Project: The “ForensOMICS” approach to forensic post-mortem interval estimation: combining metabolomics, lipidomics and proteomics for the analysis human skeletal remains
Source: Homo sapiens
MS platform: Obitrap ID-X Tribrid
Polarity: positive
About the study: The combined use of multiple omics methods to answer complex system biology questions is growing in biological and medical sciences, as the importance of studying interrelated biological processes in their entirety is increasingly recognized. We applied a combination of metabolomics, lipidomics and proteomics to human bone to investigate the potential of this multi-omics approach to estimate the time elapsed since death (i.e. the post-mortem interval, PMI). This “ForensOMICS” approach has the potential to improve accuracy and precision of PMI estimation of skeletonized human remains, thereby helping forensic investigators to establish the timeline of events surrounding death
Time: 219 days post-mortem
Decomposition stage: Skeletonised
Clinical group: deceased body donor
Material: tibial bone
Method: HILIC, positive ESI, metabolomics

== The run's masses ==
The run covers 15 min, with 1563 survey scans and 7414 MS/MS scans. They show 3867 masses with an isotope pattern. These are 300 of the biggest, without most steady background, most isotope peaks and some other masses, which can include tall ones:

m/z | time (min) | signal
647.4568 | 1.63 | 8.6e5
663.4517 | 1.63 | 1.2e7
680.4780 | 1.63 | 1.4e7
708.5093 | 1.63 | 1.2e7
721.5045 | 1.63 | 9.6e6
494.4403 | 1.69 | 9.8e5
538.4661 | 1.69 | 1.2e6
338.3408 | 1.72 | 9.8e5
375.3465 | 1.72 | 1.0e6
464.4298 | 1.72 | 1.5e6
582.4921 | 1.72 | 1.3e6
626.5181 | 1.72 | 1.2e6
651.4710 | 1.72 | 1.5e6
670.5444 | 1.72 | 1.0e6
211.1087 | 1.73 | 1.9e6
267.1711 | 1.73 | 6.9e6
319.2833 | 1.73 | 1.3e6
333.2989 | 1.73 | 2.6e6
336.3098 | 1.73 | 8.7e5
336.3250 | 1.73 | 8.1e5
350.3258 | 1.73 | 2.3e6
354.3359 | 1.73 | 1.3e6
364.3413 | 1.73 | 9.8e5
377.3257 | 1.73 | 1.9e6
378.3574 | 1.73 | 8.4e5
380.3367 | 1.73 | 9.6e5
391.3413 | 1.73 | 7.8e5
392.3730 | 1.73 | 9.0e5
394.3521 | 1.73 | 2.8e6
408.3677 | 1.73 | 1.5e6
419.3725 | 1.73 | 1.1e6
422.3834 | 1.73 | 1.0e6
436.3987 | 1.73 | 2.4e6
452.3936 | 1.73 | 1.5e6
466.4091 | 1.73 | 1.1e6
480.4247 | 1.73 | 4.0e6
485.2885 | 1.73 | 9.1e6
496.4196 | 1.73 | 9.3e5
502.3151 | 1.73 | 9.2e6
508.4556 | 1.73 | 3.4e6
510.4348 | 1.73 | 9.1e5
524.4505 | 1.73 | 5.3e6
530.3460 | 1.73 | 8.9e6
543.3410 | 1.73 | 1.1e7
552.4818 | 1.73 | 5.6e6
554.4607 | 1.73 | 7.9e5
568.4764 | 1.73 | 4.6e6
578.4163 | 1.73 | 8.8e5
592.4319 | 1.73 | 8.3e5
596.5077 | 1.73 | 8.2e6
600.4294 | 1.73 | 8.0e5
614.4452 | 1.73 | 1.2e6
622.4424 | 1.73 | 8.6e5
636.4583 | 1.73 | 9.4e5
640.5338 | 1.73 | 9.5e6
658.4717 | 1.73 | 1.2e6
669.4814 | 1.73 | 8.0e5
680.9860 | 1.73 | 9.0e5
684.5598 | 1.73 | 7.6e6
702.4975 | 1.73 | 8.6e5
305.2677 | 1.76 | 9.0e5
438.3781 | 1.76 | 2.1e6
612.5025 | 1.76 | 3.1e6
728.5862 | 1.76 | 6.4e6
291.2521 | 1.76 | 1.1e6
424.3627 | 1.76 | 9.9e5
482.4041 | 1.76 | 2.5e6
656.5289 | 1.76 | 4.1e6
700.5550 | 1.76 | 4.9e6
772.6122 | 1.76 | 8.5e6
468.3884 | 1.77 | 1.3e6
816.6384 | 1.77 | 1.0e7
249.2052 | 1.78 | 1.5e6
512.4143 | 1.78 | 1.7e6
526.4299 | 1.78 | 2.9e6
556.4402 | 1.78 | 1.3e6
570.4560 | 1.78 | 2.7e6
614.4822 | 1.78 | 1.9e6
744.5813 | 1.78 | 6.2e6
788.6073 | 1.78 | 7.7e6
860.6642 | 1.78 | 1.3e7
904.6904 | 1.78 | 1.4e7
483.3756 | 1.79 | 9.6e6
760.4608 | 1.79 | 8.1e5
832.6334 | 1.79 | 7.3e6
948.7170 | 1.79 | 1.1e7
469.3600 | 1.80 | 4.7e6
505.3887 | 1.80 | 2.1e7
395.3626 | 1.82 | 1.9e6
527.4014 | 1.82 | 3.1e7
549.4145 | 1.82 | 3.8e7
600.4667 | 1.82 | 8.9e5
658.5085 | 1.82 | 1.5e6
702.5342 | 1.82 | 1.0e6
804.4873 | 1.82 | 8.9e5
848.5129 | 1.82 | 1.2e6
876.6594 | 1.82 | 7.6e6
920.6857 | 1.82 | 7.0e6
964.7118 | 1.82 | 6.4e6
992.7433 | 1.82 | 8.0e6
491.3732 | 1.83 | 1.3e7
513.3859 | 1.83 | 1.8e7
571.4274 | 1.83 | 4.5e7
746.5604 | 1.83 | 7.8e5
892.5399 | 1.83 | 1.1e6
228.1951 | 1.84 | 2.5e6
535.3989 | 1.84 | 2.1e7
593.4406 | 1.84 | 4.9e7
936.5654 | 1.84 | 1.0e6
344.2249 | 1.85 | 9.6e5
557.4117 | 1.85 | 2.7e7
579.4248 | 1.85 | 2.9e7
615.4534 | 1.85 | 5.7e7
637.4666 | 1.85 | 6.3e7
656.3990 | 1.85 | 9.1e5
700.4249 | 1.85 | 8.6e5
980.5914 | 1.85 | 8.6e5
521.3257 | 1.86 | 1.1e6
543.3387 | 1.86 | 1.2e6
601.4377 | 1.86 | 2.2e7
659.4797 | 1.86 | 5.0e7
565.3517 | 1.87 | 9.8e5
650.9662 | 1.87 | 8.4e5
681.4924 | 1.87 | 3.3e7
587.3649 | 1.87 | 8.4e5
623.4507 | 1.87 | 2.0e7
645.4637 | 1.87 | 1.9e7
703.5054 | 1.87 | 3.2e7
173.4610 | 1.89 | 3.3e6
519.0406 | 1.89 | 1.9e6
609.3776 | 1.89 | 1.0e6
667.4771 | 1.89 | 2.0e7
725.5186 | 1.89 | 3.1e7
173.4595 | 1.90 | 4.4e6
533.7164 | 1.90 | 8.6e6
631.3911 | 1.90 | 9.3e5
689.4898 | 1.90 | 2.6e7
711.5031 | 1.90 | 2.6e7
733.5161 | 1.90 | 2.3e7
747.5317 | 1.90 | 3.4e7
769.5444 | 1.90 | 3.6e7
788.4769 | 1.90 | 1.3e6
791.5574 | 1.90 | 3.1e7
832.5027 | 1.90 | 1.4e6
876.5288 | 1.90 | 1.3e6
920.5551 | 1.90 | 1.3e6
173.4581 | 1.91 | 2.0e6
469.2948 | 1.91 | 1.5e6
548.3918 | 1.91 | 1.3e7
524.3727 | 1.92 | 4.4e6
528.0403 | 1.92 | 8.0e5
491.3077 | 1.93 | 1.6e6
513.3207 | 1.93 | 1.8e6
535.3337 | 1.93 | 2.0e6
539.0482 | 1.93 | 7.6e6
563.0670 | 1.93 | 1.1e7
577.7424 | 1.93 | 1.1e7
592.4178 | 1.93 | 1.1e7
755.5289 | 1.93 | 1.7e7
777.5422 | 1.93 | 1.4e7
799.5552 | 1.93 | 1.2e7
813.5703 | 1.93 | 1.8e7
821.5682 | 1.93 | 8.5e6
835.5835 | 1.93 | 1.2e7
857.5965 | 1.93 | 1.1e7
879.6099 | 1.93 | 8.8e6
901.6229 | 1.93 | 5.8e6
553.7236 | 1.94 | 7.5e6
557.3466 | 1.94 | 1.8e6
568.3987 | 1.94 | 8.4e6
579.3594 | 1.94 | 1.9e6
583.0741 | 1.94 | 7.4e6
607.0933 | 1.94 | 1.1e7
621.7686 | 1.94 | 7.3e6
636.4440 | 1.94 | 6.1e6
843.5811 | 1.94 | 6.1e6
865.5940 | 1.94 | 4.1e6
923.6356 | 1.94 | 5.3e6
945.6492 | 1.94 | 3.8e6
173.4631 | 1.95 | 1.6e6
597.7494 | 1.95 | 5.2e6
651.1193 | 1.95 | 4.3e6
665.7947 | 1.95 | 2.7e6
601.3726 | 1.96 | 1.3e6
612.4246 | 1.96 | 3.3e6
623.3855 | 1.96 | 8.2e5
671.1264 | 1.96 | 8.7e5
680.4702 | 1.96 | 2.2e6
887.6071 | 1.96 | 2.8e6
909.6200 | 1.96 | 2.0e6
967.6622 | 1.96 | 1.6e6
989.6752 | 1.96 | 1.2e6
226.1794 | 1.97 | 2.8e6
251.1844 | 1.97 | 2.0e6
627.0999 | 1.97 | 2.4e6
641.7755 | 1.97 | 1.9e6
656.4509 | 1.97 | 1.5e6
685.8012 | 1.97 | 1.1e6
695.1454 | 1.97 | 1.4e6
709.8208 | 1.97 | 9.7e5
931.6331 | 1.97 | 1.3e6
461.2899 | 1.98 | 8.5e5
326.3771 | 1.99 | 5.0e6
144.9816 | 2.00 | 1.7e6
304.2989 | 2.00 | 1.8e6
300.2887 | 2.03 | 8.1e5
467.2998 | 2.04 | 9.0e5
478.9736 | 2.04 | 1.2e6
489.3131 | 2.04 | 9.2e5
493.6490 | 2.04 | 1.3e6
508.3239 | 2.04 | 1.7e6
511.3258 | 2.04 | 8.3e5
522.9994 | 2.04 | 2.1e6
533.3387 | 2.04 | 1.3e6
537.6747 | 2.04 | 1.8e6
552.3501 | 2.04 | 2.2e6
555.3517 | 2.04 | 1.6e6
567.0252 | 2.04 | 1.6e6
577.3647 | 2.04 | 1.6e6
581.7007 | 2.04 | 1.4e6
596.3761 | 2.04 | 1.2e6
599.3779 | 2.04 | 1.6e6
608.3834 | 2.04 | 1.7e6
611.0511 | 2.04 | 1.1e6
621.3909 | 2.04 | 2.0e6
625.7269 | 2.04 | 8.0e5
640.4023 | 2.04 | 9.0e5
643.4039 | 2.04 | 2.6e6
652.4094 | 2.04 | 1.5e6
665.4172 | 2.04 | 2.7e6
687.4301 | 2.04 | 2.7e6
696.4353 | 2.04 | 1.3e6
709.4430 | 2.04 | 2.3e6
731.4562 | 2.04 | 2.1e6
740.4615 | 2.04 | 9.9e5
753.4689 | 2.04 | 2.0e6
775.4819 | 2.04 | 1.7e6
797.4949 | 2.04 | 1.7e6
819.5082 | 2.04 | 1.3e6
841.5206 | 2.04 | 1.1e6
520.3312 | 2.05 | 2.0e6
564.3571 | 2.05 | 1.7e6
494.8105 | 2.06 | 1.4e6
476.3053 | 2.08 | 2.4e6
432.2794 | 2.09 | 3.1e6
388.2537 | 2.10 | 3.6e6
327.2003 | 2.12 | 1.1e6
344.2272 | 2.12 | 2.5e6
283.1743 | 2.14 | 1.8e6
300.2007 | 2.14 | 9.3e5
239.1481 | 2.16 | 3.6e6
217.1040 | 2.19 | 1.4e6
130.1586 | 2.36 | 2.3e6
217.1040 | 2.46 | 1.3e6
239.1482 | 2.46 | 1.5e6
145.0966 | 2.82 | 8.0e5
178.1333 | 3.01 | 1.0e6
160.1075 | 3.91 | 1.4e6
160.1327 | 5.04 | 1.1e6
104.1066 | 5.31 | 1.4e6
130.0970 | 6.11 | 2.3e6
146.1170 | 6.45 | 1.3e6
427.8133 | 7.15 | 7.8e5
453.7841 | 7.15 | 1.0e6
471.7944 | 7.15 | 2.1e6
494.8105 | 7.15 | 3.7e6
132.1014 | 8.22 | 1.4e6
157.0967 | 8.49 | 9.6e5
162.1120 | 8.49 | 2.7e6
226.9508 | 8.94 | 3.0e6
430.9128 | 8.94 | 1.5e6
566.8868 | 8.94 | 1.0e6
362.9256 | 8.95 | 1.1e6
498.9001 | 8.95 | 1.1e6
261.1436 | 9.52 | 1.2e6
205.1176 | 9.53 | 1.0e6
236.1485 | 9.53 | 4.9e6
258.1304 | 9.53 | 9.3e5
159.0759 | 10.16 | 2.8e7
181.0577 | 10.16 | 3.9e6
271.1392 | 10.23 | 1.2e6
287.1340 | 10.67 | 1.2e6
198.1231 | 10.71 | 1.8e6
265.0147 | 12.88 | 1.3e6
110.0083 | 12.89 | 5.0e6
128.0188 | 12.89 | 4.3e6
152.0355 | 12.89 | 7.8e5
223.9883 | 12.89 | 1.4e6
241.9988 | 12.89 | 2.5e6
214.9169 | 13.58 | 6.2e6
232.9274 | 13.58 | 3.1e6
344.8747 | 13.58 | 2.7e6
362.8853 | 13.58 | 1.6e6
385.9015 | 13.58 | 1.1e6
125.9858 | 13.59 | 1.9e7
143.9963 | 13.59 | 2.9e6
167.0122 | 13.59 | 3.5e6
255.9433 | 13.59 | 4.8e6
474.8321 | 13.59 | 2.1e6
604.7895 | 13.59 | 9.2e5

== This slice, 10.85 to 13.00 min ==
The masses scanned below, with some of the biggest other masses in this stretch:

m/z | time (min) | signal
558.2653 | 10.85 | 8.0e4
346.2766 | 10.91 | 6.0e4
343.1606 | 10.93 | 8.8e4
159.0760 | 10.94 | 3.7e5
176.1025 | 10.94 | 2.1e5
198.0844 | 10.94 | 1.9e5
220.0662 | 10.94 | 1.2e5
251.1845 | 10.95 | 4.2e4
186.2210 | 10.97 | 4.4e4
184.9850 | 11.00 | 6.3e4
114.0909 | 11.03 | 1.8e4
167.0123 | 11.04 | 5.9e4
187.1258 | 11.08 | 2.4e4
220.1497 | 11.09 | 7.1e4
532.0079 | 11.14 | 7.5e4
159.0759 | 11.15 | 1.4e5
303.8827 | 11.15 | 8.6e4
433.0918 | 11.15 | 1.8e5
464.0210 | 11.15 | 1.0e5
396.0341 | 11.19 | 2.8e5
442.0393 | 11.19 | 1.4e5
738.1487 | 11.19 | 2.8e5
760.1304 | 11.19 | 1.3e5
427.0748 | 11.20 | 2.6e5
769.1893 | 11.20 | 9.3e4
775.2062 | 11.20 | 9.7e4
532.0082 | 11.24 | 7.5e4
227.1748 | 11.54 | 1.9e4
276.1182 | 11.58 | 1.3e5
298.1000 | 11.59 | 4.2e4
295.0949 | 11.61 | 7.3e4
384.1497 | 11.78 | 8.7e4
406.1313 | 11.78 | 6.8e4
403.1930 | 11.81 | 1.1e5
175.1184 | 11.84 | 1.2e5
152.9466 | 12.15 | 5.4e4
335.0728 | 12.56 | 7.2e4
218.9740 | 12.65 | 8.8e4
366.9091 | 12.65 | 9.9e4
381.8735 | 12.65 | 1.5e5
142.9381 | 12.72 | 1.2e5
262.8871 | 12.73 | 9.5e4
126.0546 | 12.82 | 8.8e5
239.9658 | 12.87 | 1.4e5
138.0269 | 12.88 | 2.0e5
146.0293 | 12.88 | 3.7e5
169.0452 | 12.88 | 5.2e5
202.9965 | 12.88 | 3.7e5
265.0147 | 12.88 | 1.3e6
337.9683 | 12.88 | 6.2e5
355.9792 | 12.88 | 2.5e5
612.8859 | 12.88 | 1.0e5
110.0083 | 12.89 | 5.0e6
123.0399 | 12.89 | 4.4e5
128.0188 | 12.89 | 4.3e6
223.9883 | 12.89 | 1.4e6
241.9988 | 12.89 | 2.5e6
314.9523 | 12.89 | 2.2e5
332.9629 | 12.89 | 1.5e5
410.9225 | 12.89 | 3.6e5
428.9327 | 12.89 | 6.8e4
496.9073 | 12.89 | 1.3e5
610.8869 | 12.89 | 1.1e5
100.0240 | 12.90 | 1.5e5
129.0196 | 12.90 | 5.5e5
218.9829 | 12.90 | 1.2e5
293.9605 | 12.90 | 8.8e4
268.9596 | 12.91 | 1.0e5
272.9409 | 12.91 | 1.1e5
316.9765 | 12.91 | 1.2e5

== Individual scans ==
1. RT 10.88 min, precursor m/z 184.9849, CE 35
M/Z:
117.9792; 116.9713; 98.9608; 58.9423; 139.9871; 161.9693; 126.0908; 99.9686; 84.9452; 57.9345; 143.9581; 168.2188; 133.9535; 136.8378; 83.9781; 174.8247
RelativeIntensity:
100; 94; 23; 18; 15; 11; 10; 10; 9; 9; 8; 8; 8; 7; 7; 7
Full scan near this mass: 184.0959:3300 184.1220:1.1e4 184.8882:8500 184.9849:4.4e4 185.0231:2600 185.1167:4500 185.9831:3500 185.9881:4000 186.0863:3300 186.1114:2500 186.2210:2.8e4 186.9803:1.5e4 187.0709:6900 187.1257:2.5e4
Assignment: Likely inorganic or metal-containing ion. Confidence 0.80.

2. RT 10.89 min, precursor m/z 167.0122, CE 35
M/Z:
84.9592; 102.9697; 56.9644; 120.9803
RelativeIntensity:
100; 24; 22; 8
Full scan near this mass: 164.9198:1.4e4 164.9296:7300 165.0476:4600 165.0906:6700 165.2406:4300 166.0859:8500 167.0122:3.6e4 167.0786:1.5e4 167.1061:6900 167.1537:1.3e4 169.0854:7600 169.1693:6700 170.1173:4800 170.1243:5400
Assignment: Likely calcium adduct ion: CaC5H7N2O2+. Confidence 0.75.

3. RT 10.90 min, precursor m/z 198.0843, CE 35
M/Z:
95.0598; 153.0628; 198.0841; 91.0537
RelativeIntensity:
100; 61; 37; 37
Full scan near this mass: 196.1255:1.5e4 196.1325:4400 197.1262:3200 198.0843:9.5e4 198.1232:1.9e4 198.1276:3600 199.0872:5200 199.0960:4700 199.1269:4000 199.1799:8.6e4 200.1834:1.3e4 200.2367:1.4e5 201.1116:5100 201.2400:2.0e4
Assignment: Likely Citrulline, NC(=O)NCCCC(N)C(=O)O (C6H13N3O3, [M+Na]+). Confidence 0.80. Class: Carboxylic acids and derivatives. A better scan would help confirm this.
Assigned peaks: 95.0598 C5H7N2+; 153.0628 C5H10N2NaO2+ loss of CH3NO; 198.0841 precursor
Chance of each structure for C6H13N3O3 [M+Na]+: Citrulline, NC(=O)NCCCC(N)C(=O)O, p=80%; not listed, p=20%

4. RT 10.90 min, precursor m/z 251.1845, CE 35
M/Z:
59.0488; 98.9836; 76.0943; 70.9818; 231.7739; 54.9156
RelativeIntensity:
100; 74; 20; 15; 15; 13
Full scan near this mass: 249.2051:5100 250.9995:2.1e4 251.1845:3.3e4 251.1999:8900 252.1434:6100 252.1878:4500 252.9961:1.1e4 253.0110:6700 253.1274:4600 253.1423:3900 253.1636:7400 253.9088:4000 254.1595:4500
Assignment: The ion is C12H27O5+. A better scan would help confirm this. Much of the strong signal is not assigned to this ion.

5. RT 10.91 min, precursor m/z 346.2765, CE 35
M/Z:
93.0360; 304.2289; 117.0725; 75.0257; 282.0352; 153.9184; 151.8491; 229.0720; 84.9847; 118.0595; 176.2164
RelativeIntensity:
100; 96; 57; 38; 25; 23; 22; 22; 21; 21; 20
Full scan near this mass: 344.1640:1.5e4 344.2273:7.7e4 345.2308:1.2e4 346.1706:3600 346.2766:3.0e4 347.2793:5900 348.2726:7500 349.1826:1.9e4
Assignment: Neutral losses: C3H6 to 304.2289. Candidate ion formulas, none certain: C19H40NO2S+ 0.12.

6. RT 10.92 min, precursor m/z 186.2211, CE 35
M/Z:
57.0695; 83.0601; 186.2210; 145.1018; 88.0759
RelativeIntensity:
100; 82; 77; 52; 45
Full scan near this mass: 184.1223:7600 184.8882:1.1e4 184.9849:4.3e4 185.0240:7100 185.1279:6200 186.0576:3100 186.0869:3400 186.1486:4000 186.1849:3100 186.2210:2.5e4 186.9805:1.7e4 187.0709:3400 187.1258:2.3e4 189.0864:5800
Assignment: The ion is C12H28N+. Much of the strong signal is not assigned to this ion.

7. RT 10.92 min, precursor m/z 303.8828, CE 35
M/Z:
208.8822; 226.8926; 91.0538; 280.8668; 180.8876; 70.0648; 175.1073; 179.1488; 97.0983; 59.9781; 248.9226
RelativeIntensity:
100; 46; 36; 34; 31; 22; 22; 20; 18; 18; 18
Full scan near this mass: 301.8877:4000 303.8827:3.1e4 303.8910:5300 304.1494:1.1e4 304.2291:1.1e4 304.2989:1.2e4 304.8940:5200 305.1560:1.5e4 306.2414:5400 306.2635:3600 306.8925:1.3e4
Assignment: Likely inorganic or metal-containing ion. Confidence 0.80. The spectrum may be mixed.

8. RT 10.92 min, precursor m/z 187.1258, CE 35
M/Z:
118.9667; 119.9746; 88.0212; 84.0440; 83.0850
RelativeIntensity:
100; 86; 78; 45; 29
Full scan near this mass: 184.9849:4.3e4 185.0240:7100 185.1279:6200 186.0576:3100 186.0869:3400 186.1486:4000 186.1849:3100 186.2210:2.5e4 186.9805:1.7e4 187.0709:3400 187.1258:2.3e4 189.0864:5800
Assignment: The ion is C9H19N2S+. A better scan would help confirm this. Much of the strong signal is not assigned to this ion.

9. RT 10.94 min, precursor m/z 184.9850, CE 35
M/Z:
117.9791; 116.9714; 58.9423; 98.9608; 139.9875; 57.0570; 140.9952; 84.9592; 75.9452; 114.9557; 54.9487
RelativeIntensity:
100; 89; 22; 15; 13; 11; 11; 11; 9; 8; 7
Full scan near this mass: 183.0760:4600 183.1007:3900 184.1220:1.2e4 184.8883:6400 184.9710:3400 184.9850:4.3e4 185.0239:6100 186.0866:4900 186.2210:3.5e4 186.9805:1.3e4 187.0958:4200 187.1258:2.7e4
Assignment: Likely inorganic or metal-containing ion. Confidence 0.80.

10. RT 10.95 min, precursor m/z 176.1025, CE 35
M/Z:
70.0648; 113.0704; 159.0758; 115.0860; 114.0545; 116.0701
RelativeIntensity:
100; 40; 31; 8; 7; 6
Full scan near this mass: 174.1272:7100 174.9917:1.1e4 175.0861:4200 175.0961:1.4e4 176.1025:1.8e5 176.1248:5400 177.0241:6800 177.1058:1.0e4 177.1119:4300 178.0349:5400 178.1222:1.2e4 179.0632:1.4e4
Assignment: Elutes with scan 3, and the two masses fit one molecule, C6H13N3O3, as [M+Na]+ there and [M+H]+ here. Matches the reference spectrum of Citrulline. Formula C6H13N3O3, ion [M+H]+, structure N=C(O)NCCCC(N)C(=O)O. (Carboxylic acids and derivatives).
Assigned peaks: 70.0648 C4H8N+ loss of C2H6N2O3; 113.0704 C5H9N2O+ loss of CH5NO2; 114.0545 C5H8NO2+ loss of CH6N2O; 115.0860 C5H11N2O+ loss of CH3NO2; 116.0701 C5H10NO2+ (piece *CCCC(N)C(=O)O); 159.0758 C6H11N2O3+ loss of NH3

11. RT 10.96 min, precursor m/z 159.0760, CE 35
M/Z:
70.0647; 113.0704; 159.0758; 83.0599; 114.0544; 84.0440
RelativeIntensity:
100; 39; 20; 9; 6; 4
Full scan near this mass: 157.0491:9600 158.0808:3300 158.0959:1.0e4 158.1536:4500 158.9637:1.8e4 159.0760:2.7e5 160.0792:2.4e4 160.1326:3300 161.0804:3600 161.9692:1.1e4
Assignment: The ion is C6H11N2O3+. Confidence 1.00. Class: Carboxylic acids and derivatives.
Assigned peaks: 70.0647 C4H8N+ loss of C2H3NO3; 83.0599 C4H7N2+ loss of C2H4O3; 84.0440 C4H6NO+ loss of C2H5NO2; 113.0704 C5H9N2O+ loss of CH2O2; 114.0544 C5H8NO2+ loss of CH3NO; 159.0758 precursor

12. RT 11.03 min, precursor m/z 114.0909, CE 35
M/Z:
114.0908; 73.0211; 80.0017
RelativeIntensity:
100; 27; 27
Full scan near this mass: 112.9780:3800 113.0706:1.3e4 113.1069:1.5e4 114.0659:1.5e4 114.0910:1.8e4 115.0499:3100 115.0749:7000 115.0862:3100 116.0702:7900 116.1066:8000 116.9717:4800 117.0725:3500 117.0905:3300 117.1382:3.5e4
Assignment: Ion formula probably C6H12NO+. Possibly formed in the source.

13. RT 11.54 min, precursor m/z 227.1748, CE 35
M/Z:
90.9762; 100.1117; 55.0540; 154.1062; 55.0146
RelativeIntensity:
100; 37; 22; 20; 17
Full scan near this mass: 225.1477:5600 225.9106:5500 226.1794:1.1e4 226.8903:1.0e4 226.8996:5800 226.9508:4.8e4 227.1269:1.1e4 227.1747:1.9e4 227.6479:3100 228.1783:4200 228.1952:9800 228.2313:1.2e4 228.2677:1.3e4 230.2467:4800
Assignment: Ion formula probably C12H23N2O2+. Much of the strong signal is not assigned to this ion. The spectrum may be mixed.

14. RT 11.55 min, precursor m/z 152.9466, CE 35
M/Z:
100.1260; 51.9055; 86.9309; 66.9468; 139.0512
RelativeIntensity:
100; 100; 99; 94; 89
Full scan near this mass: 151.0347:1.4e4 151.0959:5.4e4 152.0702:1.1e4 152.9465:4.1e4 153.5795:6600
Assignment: Likely inorganic or metal-containing ion. Confidence 0.65.

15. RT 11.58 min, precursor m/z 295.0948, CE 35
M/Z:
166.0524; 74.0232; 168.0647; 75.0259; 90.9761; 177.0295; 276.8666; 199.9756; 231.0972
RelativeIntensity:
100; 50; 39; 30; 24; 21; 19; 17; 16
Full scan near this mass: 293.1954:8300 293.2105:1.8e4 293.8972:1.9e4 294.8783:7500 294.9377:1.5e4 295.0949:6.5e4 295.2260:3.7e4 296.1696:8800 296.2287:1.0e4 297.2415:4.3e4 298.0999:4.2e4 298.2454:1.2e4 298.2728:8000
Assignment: Neutral losses: C5H7NO3 to 166.0524. Candidate ion formulas, none certain: C10H19N2O6S+ 0.14.

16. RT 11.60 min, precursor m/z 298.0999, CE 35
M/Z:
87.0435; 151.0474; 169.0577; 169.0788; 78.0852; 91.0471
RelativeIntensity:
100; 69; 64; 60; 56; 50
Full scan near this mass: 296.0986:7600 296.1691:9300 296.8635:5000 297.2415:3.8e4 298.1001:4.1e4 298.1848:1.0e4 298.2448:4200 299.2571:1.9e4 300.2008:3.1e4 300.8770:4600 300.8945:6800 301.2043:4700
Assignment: [M+Na]+ of C10H17N3O6; best candidate, uncertain: gamma-Glutamylglutamine, NC(=O)CCC(NC(=O)CCC(N)C(=O)O)C(=O)O. Confidence 0.68. Class: Carboxylic acids and derivatives. This ion alone may not settle the call.
Assigned peaks: 87.0435 C4H7O2+; 151.0474 C5H8N2NaO2+ loss of C5H9NO4; 169.0577 C5H10N2NaO3+ loss of C5H7NO3

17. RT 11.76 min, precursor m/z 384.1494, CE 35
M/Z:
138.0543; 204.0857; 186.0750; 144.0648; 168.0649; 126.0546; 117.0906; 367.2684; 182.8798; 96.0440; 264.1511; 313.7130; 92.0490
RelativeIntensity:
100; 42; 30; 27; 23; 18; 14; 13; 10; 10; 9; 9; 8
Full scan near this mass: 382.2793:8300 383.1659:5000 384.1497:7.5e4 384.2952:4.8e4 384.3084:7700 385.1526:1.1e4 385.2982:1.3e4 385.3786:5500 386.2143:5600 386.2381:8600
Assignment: Gal.beta.1-4GlcNAc, CC(=O)NC1C(O)OC(CO)C(OC2OC(CO)C(O)C(O)C2O)C1O or a close isomer (C14H25NO11, [M+H]+). Confidence 0.96. Class: Organooxygen compounds.
Assigned peaks: 92.0490 C6H6N+; 96.0440 C5H6NO+; 117.0906 C6H13O2+; 126.0546 C6H8NO2+; 138.0543 C7H8NO2+; 144.0648 C6H10NO3+; 168.0649 C8H10NO3+; 186.0750 C8H12NO4+ loss of C6H14O7; 204.0857 C8H14NO5+ loss of C6H12O6
Chance of each structure for C14H25NO11 [M+H]+: Gal.beta.1-4GlcNAc, CC(=O)NC1C(O)OC(CO)C(OC2OC(CO)C(O)C(O)C2O)C1O, p=26%; Glycan Lacto-N-biose, CC(=O)NC1C(O)OC(CO)C(O)C1OC1OC(CO)C(O)C(O)C1O, p=14%; beta-Galp-(1->6)-GlcNAcp, CC(=O)NC1C(O)OC(COC2OC(CO)C(O)C(O)C2O)C(O)C1O, p=7%; beta-GalpNAc-(1->2)-Galp, CC(=O)NC1C(OC2C(O)OC(CO)C(O)C2O)OC(CO)C(O)C1O, p=3%; not listed, p=50%

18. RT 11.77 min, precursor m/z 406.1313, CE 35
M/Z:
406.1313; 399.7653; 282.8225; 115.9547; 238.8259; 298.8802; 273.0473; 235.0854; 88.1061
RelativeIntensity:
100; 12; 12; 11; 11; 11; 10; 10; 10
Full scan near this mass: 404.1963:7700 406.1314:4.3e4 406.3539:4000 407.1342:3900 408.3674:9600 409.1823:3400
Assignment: Elutes with scan 17, and the two masses fit one molecule, C14H25NO11, as [M+H]+ there and [M+Na]+ here. So this ion is probably C14H25NNaO11+.

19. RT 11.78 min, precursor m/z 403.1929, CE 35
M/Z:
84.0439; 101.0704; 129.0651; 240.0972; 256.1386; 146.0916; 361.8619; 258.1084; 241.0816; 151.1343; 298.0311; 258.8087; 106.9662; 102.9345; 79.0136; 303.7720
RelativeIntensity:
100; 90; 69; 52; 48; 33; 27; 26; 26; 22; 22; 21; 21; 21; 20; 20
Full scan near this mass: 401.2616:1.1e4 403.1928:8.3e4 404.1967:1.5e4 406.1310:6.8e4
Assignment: Unknown.

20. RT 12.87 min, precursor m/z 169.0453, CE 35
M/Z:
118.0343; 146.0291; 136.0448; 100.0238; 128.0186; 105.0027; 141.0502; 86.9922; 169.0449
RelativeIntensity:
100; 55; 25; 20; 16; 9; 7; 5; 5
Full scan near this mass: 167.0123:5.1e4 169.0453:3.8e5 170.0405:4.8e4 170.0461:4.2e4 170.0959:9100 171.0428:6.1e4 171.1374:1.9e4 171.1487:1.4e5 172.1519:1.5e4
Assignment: Likely magnesium adduct ion: MgC5H9N2O3+. Confidence 0.91.

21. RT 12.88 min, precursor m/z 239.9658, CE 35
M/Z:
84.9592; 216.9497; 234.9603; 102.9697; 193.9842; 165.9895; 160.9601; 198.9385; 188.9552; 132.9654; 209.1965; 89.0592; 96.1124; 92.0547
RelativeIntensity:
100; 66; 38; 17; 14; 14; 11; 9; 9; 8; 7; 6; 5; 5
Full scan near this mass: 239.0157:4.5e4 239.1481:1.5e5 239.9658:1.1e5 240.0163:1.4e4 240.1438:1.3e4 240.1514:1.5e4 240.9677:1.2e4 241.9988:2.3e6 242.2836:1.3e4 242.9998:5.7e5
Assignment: Likely inorganic or metal-containing ion. Confidence 0.80.

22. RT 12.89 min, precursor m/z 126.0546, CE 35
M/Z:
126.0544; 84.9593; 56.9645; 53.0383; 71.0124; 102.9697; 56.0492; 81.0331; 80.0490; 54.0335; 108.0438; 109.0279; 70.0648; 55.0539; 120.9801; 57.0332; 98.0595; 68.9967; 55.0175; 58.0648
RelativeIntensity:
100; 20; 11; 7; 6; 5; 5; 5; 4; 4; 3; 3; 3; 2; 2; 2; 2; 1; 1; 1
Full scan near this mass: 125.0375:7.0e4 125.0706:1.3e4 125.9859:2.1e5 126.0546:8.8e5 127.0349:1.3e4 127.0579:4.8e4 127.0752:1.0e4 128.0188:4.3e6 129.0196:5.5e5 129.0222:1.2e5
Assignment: Likely formula C6H7NO2 ([M+H]+, ion C6H8NO2+). Confidence 0.80.
Assigned peaks: 53.0383 C4H5+ loss of C2H3NO2; 54.0335 C3H4N+ loss of C3H4O2; 55.0175 C3H3O+ loss of C3H5NO; 55.0539 C4H7+ loss of C2HNO2; 56.0492 C3H6N+ loss of C3H2O2; 57.0332 C3H5O+ loss of C3H3NO; 68.9967 C3HO2+ loss of C3H7N; 70.0648 C4H8N+ loss of C2O2; 71.0124 C3H3O2+ loss of C3H5N; 80.0490 C5H6N+ loss of CH2O2; 81.0331 C5H5O+ loss of CH3NO; 98.0595 C5H8NO+ loss of CO; 108.0438 C6H6NO+ loss of H2O; 109.0279 C6H5O2+ loss of NH3; 126.0544 precursor
Chance of each structure for C6H7NO2 [M+H]+: 7-methyl-4H-1,4-oxazepin-5-one, CC1=CC(=O)NC=CO1, p=9%; 2-methyl-4H-1,4-oxazepin-5-one, CC1=CNC(=O)C=CO1, p=6%; Cc1occc(=O)c1N (in silico), p=4%; 2-methyl-1,4-oxazepin-6-ol, CC1=CN=CC(O)=CO1, p=3%; Cc1c(N)occc1=O (in silico), p=3%; not listed, p=75%

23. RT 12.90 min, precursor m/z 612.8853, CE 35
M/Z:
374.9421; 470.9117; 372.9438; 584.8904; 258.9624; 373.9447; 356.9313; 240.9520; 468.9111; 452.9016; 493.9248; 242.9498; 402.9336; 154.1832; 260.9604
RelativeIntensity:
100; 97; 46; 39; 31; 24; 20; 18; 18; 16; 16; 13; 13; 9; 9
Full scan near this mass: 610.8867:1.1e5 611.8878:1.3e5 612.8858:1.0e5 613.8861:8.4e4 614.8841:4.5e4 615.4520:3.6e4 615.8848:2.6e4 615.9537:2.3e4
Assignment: Likely inorganic or metal-containing ion. Confidence 0.80.

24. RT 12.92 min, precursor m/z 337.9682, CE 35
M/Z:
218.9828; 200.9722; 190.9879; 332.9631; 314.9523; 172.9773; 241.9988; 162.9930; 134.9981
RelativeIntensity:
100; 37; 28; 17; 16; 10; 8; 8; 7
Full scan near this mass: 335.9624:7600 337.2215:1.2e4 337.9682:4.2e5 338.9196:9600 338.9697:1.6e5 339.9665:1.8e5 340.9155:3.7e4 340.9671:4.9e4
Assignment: Likely inorganic or metal-containing ion. Confidence 0.80.

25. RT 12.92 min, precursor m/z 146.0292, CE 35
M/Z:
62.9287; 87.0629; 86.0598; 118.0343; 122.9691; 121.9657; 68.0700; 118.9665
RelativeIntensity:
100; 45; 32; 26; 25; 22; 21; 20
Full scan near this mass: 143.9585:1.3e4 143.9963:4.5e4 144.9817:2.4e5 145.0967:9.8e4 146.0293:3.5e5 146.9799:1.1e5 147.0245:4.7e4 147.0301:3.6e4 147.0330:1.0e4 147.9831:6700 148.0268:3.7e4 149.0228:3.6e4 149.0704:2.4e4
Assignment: Neutral losses: CO to 118.0343.

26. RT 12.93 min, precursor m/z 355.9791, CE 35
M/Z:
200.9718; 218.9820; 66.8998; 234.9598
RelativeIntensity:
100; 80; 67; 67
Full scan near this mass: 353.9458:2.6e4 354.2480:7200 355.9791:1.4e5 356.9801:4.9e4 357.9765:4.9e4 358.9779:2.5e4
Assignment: Likely inorganic or metal-containing ion. Confidence 0.65.

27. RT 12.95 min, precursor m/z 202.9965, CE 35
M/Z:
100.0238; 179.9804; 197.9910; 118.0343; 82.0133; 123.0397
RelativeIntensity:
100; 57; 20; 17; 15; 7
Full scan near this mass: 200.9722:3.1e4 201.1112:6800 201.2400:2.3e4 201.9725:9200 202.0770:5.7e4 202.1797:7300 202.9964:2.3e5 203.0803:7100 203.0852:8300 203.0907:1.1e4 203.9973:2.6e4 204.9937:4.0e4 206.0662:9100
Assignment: Likely magnesium adduct ion: MgC4H7N2O4S+. Confidence 0.50.

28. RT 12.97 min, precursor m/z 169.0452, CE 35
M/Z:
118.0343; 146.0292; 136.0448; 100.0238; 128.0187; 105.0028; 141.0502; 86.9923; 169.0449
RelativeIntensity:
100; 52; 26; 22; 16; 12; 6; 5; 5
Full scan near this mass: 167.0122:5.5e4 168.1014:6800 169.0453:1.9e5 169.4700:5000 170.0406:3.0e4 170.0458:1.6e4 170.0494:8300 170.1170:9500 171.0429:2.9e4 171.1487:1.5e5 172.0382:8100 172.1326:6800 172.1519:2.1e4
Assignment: Likely magnesium adduct ion: MgC5H9N2O3+. Confidence 0.91.

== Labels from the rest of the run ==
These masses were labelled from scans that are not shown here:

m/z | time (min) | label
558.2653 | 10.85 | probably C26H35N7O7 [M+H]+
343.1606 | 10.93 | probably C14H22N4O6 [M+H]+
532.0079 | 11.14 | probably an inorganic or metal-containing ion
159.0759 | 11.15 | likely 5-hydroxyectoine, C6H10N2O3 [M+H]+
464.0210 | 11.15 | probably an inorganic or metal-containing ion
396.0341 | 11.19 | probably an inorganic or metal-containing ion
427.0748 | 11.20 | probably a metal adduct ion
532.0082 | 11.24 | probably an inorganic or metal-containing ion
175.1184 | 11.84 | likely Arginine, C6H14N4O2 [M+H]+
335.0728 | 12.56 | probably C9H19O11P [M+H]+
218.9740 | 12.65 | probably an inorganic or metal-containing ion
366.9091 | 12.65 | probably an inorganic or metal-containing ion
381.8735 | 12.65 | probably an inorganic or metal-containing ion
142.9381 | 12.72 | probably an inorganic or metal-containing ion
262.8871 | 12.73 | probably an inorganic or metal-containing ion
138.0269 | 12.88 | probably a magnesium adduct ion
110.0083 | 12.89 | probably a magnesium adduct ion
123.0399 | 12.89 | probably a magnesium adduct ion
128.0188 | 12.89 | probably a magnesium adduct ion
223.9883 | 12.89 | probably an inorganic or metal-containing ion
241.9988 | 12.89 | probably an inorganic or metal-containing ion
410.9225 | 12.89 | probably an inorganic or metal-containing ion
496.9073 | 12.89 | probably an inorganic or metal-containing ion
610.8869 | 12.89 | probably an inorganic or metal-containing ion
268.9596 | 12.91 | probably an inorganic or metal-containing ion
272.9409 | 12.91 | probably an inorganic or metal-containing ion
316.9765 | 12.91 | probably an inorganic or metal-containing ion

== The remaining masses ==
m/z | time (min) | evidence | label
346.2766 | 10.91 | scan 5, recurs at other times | no label (perhaps background, or a peak's tail)
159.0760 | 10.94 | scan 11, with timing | probably [M+H-NH3]+ of the molecule that gives 176.1025 (putatively Citrulline)
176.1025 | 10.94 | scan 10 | putatively Citrulline, C6H13N3O3 [M+H]+
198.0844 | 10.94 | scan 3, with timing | probably [M+Na]+ of the molecule that gives 176.1025 (putatively Citrulline)
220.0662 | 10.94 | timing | probably [M+2Na-H]+ of the molecule that gives 176.1025 (putatively Citrulline)
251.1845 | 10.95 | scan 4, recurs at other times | probably C12H27O5+ (the spectrum may be mixed) (perhaps background, or a peak's tail)
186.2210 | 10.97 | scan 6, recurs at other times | probably C12H28N+ (the spectrum may be mixed) (perhaps background, or a peak's tail)
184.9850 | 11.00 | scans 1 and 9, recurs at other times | probably an inorganic or metal-containing ion (perhaps background, or a peak's tail)
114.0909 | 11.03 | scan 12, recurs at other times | tentatively C6H12NO+ (perhaps background, or a peak's tail)
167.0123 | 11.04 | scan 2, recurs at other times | probably a calcium adduct ion (perhaps background, or a peak's tail)
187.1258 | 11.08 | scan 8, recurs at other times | probably C9H19N2S+ (the spectrum may be mixed) (perhaps background, or a peak's tail)
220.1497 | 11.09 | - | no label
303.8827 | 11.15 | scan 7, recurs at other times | probably an inorganic or metal-containing ion (perhaps background, or a peak's tail)
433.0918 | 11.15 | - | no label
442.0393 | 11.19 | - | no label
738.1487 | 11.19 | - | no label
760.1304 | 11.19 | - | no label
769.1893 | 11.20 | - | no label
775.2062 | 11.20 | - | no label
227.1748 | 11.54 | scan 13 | tentatively C12H23N2O2+ (the spectrum may be mixed)
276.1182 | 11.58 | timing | probably [M+H]+ of the molecule that gives 298.1000 (tentatively gamma-Glutamylglutamine)
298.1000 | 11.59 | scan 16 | tentatively gamma-Glutamylglutamine, C10H17N3O6 [M+Na]+
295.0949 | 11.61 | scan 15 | no label
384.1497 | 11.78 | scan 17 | Gal.beta.1-4GlcNAc or an isomer, C14H25NO11 [M+H]+
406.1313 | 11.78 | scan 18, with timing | probably [M+Na]+ of the molecule that gives 384.1497 (Gal.beta.1-4GlcNAc or an isomer)
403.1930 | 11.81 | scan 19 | no label
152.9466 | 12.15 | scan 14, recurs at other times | probably an inorganic or metal-containing ion (perhaps background, or a peak's tail)
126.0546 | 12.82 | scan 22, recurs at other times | probably C6H7NO2 [M+H]+ (perhaps background, or a peak's tail)
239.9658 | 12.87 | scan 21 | probably an inorganic or metal-containing ion
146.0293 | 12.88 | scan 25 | no label
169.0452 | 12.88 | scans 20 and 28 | probably a magnesium adduct ion
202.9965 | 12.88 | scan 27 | probably a magnesium adduct ion
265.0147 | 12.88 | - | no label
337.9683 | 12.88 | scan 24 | probably an inorganic or metal-containing ion
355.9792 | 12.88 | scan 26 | probably an inorganic or metal-containing ion
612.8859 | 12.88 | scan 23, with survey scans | probably an isotope peak of 610.8869
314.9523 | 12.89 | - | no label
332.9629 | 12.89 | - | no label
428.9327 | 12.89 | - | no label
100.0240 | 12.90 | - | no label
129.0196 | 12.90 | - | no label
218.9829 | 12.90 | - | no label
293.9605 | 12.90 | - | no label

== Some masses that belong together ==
- At 10.94 min, 4 masses probably come from one molecule, putatively Citrulline (C6H13N3O3): 176.1025 [M+H]+, 198.0844 [M+Na]+, 220.0662 [M+2Na-H]+ and 159.0760 [M+H-NH3]+.
- At 11.59 min, 2 masses probably come from one molecule, tentatively gamma-Glutamylglutamine (C10H17N3O6): 298.1000 [M+Na]+ and 276.1182 [M+H]+.
- At 11.78 min, 2 masses probably come from one molecule, Gal.beta.1-4GlcNAc or an isomer (C14H25NO11): 384.1497 [M+H]+ and 406.1313 [M+Na]+.